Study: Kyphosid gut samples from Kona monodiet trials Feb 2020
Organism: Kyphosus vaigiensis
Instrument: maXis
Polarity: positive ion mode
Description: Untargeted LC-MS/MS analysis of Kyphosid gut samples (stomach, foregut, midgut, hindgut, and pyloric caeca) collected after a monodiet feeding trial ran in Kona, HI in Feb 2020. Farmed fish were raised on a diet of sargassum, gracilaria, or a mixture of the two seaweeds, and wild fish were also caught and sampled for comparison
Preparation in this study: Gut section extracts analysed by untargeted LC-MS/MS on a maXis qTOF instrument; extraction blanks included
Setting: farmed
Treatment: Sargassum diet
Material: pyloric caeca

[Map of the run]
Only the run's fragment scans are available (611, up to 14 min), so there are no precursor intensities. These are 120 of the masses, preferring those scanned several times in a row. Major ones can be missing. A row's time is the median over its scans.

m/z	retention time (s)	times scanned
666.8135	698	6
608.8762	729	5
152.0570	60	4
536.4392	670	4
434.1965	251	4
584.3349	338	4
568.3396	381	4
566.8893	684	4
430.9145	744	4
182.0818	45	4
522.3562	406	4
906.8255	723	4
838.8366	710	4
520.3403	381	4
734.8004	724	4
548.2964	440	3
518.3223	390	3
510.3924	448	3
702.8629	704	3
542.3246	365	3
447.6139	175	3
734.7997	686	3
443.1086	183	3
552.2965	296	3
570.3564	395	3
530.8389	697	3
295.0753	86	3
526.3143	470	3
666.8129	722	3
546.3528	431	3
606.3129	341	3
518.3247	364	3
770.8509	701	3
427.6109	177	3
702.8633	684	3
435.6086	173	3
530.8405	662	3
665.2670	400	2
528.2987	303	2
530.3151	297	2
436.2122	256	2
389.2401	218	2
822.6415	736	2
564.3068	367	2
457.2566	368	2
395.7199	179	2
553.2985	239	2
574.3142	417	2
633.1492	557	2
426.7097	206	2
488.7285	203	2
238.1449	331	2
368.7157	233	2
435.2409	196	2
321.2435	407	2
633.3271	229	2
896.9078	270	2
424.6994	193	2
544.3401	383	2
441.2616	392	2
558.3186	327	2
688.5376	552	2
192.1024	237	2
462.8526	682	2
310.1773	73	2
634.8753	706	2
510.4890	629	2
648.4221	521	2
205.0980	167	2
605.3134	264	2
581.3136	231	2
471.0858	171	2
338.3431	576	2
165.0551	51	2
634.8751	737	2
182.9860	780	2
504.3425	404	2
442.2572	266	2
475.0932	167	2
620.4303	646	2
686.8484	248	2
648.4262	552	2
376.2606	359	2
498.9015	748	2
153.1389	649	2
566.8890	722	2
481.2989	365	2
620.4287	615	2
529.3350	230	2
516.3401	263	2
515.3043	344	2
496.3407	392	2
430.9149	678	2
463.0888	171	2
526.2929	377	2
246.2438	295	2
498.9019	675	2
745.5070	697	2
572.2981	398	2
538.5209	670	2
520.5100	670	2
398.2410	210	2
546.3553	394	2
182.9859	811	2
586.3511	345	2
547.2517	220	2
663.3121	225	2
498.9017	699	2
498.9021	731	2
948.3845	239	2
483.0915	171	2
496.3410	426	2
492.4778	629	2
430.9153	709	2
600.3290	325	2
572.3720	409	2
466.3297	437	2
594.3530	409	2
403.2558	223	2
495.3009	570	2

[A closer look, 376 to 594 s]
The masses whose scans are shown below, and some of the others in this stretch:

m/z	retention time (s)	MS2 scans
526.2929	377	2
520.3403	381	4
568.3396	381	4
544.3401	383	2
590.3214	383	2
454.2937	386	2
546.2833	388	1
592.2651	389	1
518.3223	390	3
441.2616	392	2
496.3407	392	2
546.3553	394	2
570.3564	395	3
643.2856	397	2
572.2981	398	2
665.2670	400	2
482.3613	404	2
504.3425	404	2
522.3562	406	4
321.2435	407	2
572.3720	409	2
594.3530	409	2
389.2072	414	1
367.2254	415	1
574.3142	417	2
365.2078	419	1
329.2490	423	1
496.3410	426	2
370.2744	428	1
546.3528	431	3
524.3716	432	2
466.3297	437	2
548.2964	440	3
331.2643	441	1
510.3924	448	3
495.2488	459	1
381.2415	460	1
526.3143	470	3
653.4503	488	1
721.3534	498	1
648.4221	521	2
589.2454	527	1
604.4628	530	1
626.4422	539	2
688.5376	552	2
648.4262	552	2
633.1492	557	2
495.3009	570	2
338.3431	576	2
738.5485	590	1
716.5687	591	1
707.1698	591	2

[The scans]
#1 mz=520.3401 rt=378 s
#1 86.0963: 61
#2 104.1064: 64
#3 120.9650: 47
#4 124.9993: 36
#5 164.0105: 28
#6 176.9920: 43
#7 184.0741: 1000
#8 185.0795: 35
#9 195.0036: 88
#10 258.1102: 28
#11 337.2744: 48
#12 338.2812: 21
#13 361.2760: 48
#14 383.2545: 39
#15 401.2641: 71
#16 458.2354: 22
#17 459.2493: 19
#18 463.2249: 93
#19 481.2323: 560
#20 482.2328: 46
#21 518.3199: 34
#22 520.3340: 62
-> Lipid: LPC 18:2 (C26H50NO7P, [M+H]+).
Assigned peaks:
  m/z 86.0963 C5H12N+
  m/z 104.1064 C5H14NO+
  m/z 184.0741 C5H15NO4P+
  m/z 337.2744 C21H37O3+
  m/z 401.2641 C18H42O7P+
  m/z 520.3340 C26H51NO7P+ (precursor)

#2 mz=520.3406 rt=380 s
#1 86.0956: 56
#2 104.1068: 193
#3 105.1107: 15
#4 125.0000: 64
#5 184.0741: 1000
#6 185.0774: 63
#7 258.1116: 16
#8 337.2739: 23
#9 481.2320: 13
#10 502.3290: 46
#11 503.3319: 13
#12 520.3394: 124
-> Lipid: LPC 18:2 (C26H50NO7P, [M+H]+).
Assigned peaks:
  m/z 86.0956 C5H12N+
  m/z 104.1068 C5H14NO+
  m/z 125.0000 C2H6O4P+
  m/z 184.0741 C5H15NO4P+
  m/z 502.3290 C26H49NO6P+ (H2O lost)
  m/z 520.3394 C26H51NO7P+ (precursor)

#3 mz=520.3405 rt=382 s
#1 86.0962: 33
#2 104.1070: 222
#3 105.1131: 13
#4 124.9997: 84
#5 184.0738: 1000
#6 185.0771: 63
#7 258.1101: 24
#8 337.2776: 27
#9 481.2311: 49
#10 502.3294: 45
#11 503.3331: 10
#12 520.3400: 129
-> Lipid: LPC 18:2 (C26H50NO7P, [M+H]+).
Assigned peaks:
  m/z 104.1070 C5H14NO+
  m/z 124.9997 C2H6O4P+
  m/z 184.0738 C5H15NO4P+
  m/z 502.3294 C26H49NO6P+ (H2O lost)
  m/z 520.3400 C26H51NO7P+ (precursor)

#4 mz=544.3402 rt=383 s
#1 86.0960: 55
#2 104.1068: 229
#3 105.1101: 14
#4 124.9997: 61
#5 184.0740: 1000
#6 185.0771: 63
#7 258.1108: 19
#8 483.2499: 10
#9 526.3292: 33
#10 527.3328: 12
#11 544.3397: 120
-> lysophosphatidylcholine; LPC 20:4; C28H50NO7P; [M+H]+.
Assigned peaks:
  m/z 86.0960 C5H12N+
  m/z 104.1068 C5H14NO+
  m/z 124.9997 C2H6O4P+
  m/z 184.0740 C5H15NO4P+
  m/z 544.3397 C28H51NO7P+ (precursor)

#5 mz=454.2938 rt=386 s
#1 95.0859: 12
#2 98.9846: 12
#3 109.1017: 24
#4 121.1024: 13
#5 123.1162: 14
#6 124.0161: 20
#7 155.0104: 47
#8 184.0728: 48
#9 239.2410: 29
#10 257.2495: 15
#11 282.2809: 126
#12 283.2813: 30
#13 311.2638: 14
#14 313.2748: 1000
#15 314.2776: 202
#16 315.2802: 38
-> Fragments are those of a lysophosphatidylethanolamine. Mass fits LPE 16:0, C21H44NO7P, as [M+H]+.
Assigned peaks:
  m/z 155.0104 C3H8O5P+
  m/z 313.2748 C19H37O3+

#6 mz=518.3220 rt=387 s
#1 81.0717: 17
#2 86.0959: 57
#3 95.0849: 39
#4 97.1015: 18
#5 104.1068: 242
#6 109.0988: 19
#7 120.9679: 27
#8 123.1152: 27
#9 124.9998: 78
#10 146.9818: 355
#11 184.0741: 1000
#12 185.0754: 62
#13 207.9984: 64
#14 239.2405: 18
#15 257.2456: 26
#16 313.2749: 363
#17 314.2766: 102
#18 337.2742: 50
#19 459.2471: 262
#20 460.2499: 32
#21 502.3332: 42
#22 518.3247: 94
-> Composition C24H50NNaO7P+; not identified further. Likely class: Glycerophospholipids.
Assigned peaks:
  m/z 86.0959 C5H12N+
  m/z 104.1068 C5H14NO+
  m/z 146.9818 C2H5NaO4P+
  m/z 207.9984 C3H8NNaO6P+
  m/z 313.2749 C19H37O3+
  m/z 337.2742 C21H37O3+
  m/z 459.2471 C21H41NaO7P+ (C3H9N lost)
  m/z 518.3247 C24H50NNaO7P+ (precursor)

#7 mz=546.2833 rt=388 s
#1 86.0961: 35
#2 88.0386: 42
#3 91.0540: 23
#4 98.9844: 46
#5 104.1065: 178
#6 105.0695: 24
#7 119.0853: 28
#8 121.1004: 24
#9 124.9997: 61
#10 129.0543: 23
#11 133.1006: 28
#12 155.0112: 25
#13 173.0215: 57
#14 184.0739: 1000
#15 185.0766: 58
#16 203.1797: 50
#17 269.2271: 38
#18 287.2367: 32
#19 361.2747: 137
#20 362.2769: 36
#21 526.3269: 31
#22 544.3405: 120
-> Likely the lipid LPS 20:4 (C26H44NO9P, [M+H]+).
Assigned peaks:
  m/z 88.0386 C3H6NO2+
  m/z 98.9844 H4O4P+
  m/z 104.1065 C5H14NO+
  m/z 124.9997 C2H6O4P+
  m/z 173.0215 C3H10O6P+
  m/z 184.0739 C5H15NO4P+
  m/z 203.1797 C15H23+
  m/z 361.2747 C23H37O3+

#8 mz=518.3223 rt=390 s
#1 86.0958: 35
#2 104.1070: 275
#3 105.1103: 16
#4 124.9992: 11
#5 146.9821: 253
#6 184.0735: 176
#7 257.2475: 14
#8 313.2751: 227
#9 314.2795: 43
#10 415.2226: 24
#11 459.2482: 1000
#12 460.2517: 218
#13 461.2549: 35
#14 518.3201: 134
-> Tentative: LPC 16:0 (C24H50NO7P, [M+Na]+). (lysophosphatidylcholine).
Assigned peaks:
  m/z 86.0958 C5H12N+
  m/z 104.1070 C5H14NO+
  m/z 146.9821 C2H5NaO4P+
  m/z 313.2751 C19H37O3+
  m/z 415.2226 C19H37NaO6P+
  m/z 459.2482 C21H41NaO7P+ (C3H9N lost)
  m/z 518.3201 C24H50NNaO7P+ (precursor)

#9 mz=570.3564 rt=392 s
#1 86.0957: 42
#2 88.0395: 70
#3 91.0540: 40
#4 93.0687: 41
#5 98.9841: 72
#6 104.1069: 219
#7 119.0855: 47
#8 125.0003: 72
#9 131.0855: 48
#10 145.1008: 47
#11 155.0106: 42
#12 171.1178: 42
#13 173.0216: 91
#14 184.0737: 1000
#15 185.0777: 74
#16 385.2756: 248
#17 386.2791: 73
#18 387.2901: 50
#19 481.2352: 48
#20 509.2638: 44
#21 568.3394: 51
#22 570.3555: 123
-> [M+H]+ of LPC 22:5, C30H52NO7P (rule-based lipid annotation).
Assigned peaks:
  m/z 86.0957 C5H12N+
  m/z 88.0395 C3H6NO2+
  m/z 98.9841 H4O4P+
  m/z 104.1069 C5H14NO+
  m/z 119.0855 C9H11+
  m/z 125.0003 C2H6O4P+
  m/z 131.0855 C10H11+
  m/z 145.1008 C11H13+
  m/z 155.0106 C3H8O5P+
  m/z 173.0216 C3H10O6P+
  m/z 184.0737 C5H15NO4P+
  m/z 387.2901 C25H39O3+
  m/z 570.3555 C30H53NO7P+ (precursor)

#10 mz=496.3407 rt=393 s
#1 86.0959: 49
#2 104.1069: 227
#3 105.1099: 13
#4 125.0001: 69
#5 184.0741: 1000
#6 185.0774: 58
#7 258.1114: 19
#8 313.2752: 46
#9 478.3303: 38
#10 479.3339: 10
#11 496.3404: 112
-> Comes out with scan 8, and together they fit one molecule, C24H50NO7P, as [M+Na]+ there and [M+H]+ here. LPC 16:0, C24H50NO7P, [M+H]+; lysophosphatidylcholine by its class-specific fragments.
Assigned peaks:
  m/z 86.0959 C5H12N+
  m/z 104.1069 C5H14NO+
  m/z 125.0001 C2H6O4P+
  m/z 184.0741 C5H15NO4P+
  m/z 313.2752 C19H37O3+
  m/z 496.3404 C24H51NO7P+ (precursor)

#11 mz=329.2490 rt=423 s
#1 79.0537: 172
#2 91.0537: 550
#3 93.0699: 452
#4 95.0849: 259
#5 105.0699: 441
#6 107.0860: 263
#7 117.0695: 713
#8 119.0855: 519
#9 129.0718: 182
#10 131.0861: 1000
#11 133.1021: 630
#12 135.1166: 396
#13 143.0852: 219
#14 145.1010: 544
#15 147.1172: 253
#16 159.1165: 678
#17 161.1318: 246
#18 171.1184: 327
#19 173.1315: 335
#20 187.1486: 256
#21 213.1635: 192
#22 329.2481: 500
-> Likely the lipid FA 22:5;O (C22H34O3, [M+H-H2O]+).
Assigned peaks:
  m/z 79.0537 C6H7+
  m/z 91.0537 C7H7+
  m/z 93.0699 C7H9+
  m/z 95.0849 C7H11+
  m/z 105.0699 C8H9+
  m/z 107.0860 C8H11+
  m/z 117.0695 C9H9+
  m/z 119.0855 C9H11+
  m/z 131.0861 C10H11+
  m/z 133.1021 C10H13+
  m/z 135.1166 C10H15+
  m/z 143.0852 C11H11+
  m/z 145.1010 C11H13+
  m/z 147.1172 C11H15+
  m/z 159.1165 C12H15+
  m/z 161.1318 C12H17+
  m/z 173.1315 C13H17+
  m/z 187.1486 C14H19+
  m/z 213.1635 C16H21+
  m/z 329.2481 C22H33O2+ (precursor)

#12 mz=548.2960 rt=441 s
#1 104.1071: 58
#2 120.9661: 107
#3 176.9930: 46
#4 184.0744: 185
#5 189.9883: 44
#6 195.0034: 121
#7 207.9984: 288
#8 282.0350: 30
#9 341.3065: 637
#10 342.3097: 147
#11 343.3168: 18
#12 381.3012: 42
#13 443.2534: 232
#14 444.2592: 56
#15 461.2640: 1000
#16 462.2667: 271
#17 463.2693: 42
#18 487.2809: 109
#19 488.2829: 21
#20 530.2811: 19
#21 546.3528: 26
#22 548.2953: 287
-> A weak lead: LPS 18:0, C24H48NO9P, [M+Na]+.
Assigned peaks:
  m/z 104.1071 C5H14NO+
  m/z 176.9930 C3H7NaO5P+
  m/z 189.9883 C3H6NNaO5P+
  m/z 195.0034 C3H9NaO6P+
  m/z 207.9984 C3H8NNaO6P+
  m/z 341.3065 C21H41O3+
  m/z 381.3012 C23H41O4+
  m/z 487.2809 C23H45NaO7P+ (CH3NO2 lost)
  m/z 548.2953 C24H48NNaO9P+ (precursor)

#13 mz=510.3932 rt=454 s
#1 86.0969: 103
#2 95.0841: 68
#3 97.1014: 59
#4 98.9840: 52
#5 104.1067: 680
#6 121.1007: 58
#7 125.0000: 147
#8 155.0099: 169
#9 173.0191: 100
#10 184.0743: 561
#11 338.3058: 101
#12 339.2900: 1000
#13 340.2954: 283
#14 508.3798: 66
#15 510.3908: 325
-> Composition C26H57NO6P+; not identified further.

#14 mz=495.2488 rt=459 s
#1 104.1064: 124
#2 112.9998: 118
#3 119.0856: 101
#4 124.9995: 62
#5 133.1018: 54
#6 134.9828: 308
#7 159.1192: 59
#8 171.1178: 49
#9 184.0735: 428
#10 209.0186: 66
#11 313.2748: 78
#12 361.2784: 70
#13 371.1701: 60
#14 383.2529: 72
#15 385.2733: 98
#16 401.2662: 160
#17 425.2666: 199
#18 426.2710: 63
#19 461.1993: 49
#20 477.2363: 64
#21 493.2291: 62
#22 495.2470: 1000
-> Mass differences fit H2O to 477.2363. Fragments with one fitting formula: 133.1018 C10H13+, 119.0856 C9H11+, 104.1064 C5H14NO+.

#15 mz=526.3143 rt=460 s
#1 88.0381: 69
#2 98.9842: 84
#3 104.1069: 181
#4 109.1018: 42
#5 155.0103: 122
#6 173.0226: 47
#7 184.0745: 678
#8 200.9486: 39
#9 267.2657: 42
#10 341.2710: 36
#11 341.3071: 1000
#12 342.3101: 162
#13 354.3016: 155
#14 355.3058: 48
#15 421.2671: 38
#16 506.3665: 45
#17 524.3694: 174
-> Composition C24H49NO9P+; not identified further. A better scan would help confirm this.

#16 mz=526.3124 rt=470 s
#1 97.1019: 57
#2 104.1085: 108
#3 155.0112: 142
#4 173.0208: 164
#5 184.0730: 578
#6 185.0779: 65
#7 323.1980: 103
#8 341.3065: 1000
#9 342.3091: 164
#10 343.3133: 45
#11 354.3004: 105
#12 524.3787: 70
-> A weak lead: LPS 18:0, C24H48NO9P, [M+H]+.
Assigned peaks:
  m/z 97.1019 C7H13+
  m/z 155.0112 C3H8O5P+
  m/z 173.0208 C3H10O6P+
  m/z 184.0730 C5H15NO4P+
  m/z 323.1980 C15H32O5P+
  m/z 341.3065 C21H41O3+
  m/z 354.3004 C21H40NO3+

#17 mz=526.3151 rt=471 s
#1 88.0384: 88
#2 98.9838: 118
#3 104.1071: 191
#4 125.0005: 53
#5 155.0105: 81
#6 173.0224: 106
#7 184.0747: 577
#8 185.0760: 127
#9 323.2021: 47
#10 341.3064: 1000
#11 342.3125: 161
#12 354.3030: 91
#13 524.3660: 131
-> A weak lead: LPS 18:0, C24H48NO9P, [M+H]+.
Assigned peaks:
  m/z 88.0384 C3H6NO2+
  m/z 98.9838 H4O4P+
  m/z 104.1071 C5H14NO+
  m/z 125.0005 C2H6O4P+
  m/z 155.0105 C3H8O5P+
  m/z 184.0747 C12H10NO+
  m/z 341.3064 C21H41O3+

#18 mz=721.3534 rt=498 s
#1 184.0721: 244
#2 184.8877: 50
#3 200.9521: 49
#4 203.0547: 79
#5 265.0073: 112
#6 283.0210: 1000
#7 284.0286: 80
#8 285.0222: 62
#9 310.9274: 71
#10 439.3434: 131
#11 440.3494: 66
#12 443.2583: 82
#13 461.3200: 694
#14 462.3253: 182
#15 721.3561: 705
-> A weak lead: PI 23:1;O, C32H59O14P, [M+Na]+.
Assigned peaks:
  m/z 203.0547 C8H11O6+
  m/z 265.0073 C6H11NaO8P+
  m/z 439.3434 C26H47O5+
  m/z 721.3561 C32H59NaO14P+ (precursor)

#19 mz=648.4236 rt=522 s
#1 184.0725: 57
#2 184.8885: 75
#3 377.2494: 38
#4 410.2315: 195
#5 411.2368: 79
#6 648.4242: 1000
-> A weak lead: PC 25:1;O2, C33H64NO10P, [M+H-H2O]+.
Assigned peaks:
  m/z 184.0725 C5H15NO4P+
  m/z 410.2315 C18H37NO7P+
  m/z 648.4242 C33H63NO9P+ (precursor)

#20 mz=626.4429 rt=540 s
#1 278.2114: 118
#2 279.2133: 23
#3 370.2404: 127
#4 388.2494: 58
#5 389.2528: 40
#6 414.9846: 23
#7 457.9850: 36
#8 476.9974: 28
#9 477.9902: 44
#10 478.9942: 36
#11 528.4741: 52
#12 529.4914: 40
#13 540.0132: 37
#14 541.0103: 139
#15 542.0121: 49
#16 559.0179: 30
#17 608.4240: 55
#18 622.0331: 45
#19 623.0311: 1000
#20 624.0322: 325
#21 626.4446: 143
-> Best ion formula, uncertain: C33H65NNaO6S+. This ion alone may not settle the call. Some main peaks are unassigned, so the spectrum may be mixed.

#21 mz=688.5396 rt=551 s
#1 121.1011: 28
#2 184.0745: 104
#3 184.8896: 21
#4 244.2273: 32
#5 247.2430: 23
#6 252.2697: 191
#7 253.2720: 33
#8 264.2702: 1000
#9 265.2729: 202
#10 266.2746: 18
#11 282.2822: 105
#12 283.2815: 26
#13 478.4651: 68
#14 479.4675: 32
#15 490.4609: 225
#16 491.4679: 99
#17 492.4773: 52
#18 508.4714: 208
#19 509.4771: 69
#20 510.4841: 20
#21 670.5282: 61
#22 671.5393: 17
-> Composition C38H74NO9+; not identified further.

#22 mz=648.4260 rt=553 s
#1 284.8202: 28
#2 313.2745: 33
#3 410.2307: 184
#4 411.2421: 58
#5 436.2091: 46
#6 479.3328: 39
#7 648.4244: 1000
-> Ranked ion formulas (unconfirmed): C32H62N3O8S+ 0.20.

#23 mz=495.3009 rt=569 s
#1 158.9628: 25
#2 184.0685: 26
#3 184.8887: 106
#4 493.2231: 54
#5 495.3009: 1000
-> Best ion formula, uncertain: C33H39N2O2+. A better scan would help confirm this.

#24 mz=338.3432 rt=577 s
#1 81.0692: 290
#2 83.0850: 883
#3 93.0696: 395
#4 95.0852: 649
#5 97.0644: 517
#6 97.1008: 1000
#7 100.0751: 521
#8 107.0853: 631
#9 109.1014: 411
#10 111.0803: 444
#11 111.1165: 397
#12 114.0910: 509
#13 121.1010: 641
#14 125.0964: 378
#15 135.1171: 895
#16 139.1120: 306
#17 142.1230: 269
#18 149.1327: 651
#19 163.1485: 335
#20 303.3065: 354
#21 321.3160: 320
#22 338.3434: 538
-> C22H44NO+; most likely C22H43NO as [M+H]+. No structure assigned. Likely class: Fatty Acyls.
Assigned peaks:
  m/z 81.0692 C6H9+
  m/z 83.0850 C6H11+
  m/z 93.0696 C7H9+
  m/z 95.0852 C7H11+
  m/z 97.0644 C6H9O+
  m/z 97.1008 C7H13+
  m/z 100.0751 C5H10NO+
  m/z 107.0853 C8H11+
  m/z 109.1014 C8H13+
  m/z 111.0803 C7H11O+
  m/z 111.1165 C8H15+
  m/z 114.0910 C6H12NO+
  m/z 121.1010 C9H13+
  m/z 125.0964 C8H13O+
  m/z 135.1171 C10H15+
  m/z 139.1120 C9H15O+
  m/z 142.1230 C8H16NO+
  m/z 149.1327 C11H17+
  m/z 163.1485 C12H19+
  m/z 321.3160 C22H41O+ (NH3 lost)
  m/z 338.3434 C22H44NO+ (precursor)

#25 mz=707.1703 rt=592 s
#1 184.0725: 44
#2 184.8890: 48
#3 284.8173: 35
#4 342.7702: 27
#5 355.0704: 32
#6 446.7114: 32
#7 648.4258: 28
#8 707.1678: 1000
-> Reads as siloxane background ion. A better scan would help confirm this.

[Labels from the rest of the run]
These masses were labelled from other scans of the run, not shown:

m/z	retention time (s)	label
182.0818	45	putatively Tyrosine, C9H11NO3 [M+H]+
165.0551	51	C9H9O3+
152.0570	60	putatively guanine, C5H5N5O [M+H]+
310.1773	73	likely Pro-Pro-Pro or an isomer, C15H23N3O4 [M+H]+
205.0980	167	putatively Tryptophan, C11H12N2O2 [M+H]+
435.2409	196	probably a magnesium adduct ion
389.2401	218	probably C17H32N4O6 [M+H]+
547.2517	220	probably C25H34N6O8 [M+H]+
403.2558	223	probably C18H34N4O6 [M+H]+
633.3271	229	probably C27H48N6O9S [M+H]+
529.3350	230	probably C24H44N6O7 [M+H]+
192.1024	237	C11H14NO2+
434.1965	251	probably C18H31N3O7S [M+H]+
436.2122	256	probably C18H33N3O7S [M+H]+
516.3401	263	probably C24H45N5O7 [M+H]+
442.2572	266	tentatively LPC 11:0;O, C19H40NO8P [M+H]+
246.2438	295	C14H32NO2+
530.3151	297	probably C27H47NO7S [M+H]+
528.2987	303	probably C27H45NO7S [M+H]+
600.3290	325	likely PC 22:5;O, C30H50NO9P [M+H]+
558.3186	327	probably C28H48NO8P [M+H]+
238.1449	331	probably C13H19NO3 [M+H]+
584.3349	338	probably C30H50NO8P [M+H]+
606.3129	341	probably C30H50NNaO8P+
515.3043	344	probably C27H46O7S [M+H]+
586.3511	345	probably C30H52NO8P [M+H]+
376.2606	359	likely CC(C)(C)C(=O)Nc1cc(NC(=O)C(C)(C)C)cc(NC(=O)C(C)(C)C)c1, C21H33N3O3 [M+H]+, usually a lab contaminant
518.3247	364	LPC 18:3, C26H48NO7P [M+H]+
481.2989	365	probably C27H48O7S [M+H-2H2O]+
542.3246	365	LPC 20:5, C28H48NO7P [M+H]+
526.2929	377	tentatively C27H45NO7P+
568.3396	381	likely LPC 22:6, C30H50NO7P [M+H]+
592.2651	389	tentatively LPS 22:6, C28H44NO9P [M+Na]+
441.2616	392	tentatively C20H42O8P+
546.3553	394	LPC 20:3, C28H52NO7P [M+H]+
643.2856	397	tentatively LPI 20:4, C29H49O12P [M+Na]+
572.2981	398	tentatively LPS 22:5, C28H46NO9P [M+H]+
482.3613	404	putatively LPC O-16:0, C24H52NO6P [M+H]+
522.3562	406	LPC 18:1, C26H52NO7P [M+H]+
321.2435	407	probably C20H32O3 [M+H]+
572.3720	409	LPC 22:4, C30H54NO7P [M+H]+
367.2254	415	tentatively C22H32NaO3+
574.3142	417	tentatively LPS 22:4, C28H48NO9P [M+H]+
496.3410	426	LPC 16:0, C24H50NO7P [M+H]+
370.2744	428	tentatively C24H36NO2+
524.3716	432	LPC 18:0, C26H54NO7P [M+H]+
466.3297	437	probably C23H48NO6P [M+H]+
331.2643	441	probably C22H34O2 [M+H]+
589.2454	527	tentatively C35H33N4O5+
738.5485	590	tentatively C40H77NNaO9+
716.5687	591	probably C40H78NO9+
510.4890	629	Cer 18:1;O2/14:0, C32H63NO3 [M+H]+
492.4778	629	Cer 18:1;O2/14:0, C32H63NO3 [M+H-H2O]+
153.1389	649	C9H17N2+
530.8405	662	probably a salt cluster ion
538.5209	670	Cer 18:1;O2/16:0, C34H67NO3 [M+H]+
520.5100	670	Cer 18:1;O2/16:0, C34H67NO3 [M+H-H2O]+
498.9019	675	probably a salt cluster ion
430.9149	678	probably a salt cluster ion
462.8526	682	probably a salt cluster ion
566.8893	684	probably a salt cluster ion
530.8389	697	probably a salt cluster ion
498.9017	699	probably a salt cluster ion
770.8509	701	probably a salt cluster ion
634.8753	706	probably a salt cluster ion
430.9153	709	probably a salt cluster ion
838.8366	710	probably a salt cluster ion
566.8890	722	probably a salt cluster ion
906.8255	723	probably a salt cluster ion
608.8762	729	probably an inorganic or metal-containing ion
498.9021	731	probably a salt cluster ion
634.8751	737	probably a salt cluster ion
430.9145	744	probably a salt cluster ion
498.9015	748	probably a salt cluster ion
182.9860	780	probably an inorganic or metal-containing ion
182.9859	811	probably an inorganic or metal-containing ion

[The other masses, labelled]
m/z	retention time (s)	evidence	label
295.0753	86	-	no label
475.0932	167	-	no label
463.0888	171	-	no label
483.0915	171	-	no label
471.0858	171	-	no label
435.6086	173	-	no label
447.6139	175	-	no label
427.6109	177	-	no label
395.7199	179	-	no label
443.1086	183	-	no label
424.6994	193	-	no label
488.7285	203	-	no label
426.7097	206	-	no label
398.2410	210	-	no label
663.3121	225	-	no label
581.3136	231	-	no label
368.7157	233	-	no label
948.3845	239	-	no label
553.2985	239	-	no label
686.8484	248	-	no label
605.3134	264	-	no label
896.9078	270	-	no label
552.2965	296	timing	probably [M+Na]+ of the molecule that gives 530.3151 (C27H47NO7S)
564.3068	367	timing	probably [M+Na]+ of the molecule that gives 542.3246 (LPC 20:5)
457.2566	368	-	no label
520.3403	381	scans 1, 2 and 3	LPC 18:2, C26H50NO7P [M+H]+
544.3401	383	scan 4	LPC 20:4, C28H50NO7P [M+H]+
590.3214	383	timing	probably [M+Na]+ of the molecule that gives 568.3396 (likely LPC 22:6)
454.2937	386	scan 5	LPE 16:0, C21H44NO7P [M+H]+
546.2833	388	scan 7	likely LPS 20:4, C26H44NO9P [M+H]+
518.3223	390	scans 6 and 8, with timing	probably [M+Na]+ of the molecule that gives 496.3407 (LPC 16:0)
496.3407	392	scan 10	LPC 16:0, C24H50NO7P [M+H]+
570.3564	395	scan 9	LPC 22:5, C30H52NO7P [M+H]+
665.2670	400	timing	probably [M+2Na-H]+ of the molecule that gives 643.2856 (tentatively LPI 20:4)
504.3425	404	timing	probably [M+Na]+ of the molecule that gives 482.3613 (putatively LPC O-16:0)
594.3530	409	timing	probably [M+Na]+ of the molecule that gives 572.3720 (LPC 22:4)
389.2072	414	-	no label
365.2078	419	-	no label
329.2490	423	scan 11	likely FA 22:5;O, C22H34O3 [M+H-H2O]+
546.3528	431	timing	probably [M+Na]+ of the molecule that gives 524.3716 (LPC 18:0)
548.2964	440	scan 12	tentatively LPS 18:0, C24H48NO9P [M+Na]+
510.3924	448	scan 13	probably C26H57NO6P+
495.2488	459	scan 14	no label
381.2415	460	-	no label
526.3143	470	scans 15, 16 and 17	tentatively LPS 18:0, C24H48NO9P [M+H]+
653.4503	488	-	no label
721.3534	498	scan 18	tentatively PI 23:1;O, C32H59O14P [M+Na]+
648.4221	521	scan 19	tentatively PC 25:1;O2, C33H64NO10P [M+H-H2O]+
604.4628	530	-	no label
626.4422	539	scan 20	tentatively C33H65NNaO6S+ (the spectrum may be mixed)
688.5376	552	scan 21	probably C38H74NO9+
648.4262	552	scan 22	no label
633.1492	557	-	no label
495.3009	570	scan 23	tentatively C33H39N2O2+
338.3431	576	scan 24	probably C22H43NO [M+H]+
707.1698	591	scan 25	probably a siloxane background ion
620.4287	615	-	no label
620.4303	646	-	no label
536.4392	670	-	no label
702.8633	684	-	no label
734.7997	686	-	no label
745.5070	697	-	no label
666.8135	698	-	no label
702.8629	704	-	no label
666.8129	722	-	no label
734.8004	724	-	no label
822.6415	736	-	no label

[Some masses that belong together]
- At 297 s, 2 masses probably come from one molecule, C27H47NO7S: 530.3151 [M+H]+ and 552.2965 [M+Na]+.
- At 365 s, 2 masses probably come from one molecule, LPC 20:5 (C28H48NO7P): 542.3246 [M+H]+ and 564.3068 [M+Na]+.
- At 381 s, 2 masses probably come from one molecule, likely LPC 22:6 (C30H50NO7P): 568.3396 [M+H]+ and 590.3214 [M+Na]+.
- At 392 s, 2 masses probably come from one molecule, LPC 16:0 (C24H50NO7P): 496.3407 [M+H]+ and 518.3223 [M+Na]+.
- At 397 s, 2 masses probably come from one molecule, tentatively LPI 20:4 (C29H49O12P): 643.2856 [M+Na]+ and 665.2670 [M+2Na-H]+.
- At 404 s, 2 masses probably come from one molecule, putatively LPC O-16:0 (C24H52NO6P): 482.3613 [M+H]+ and 504.3425 [M+Na]+.
- At 409 s, 2 masses probably come from one molecule, LPC 22:4 (C30H54NO7P): 572.3720 [M+H]+ and 594.3530 [M+Na]+.
- At 432 s, 2 masses probably come from one molecule, LPC 18:0 (C26H54NO7P): 524.3716 [M+H]+ and 546.3528 [M+Na]+.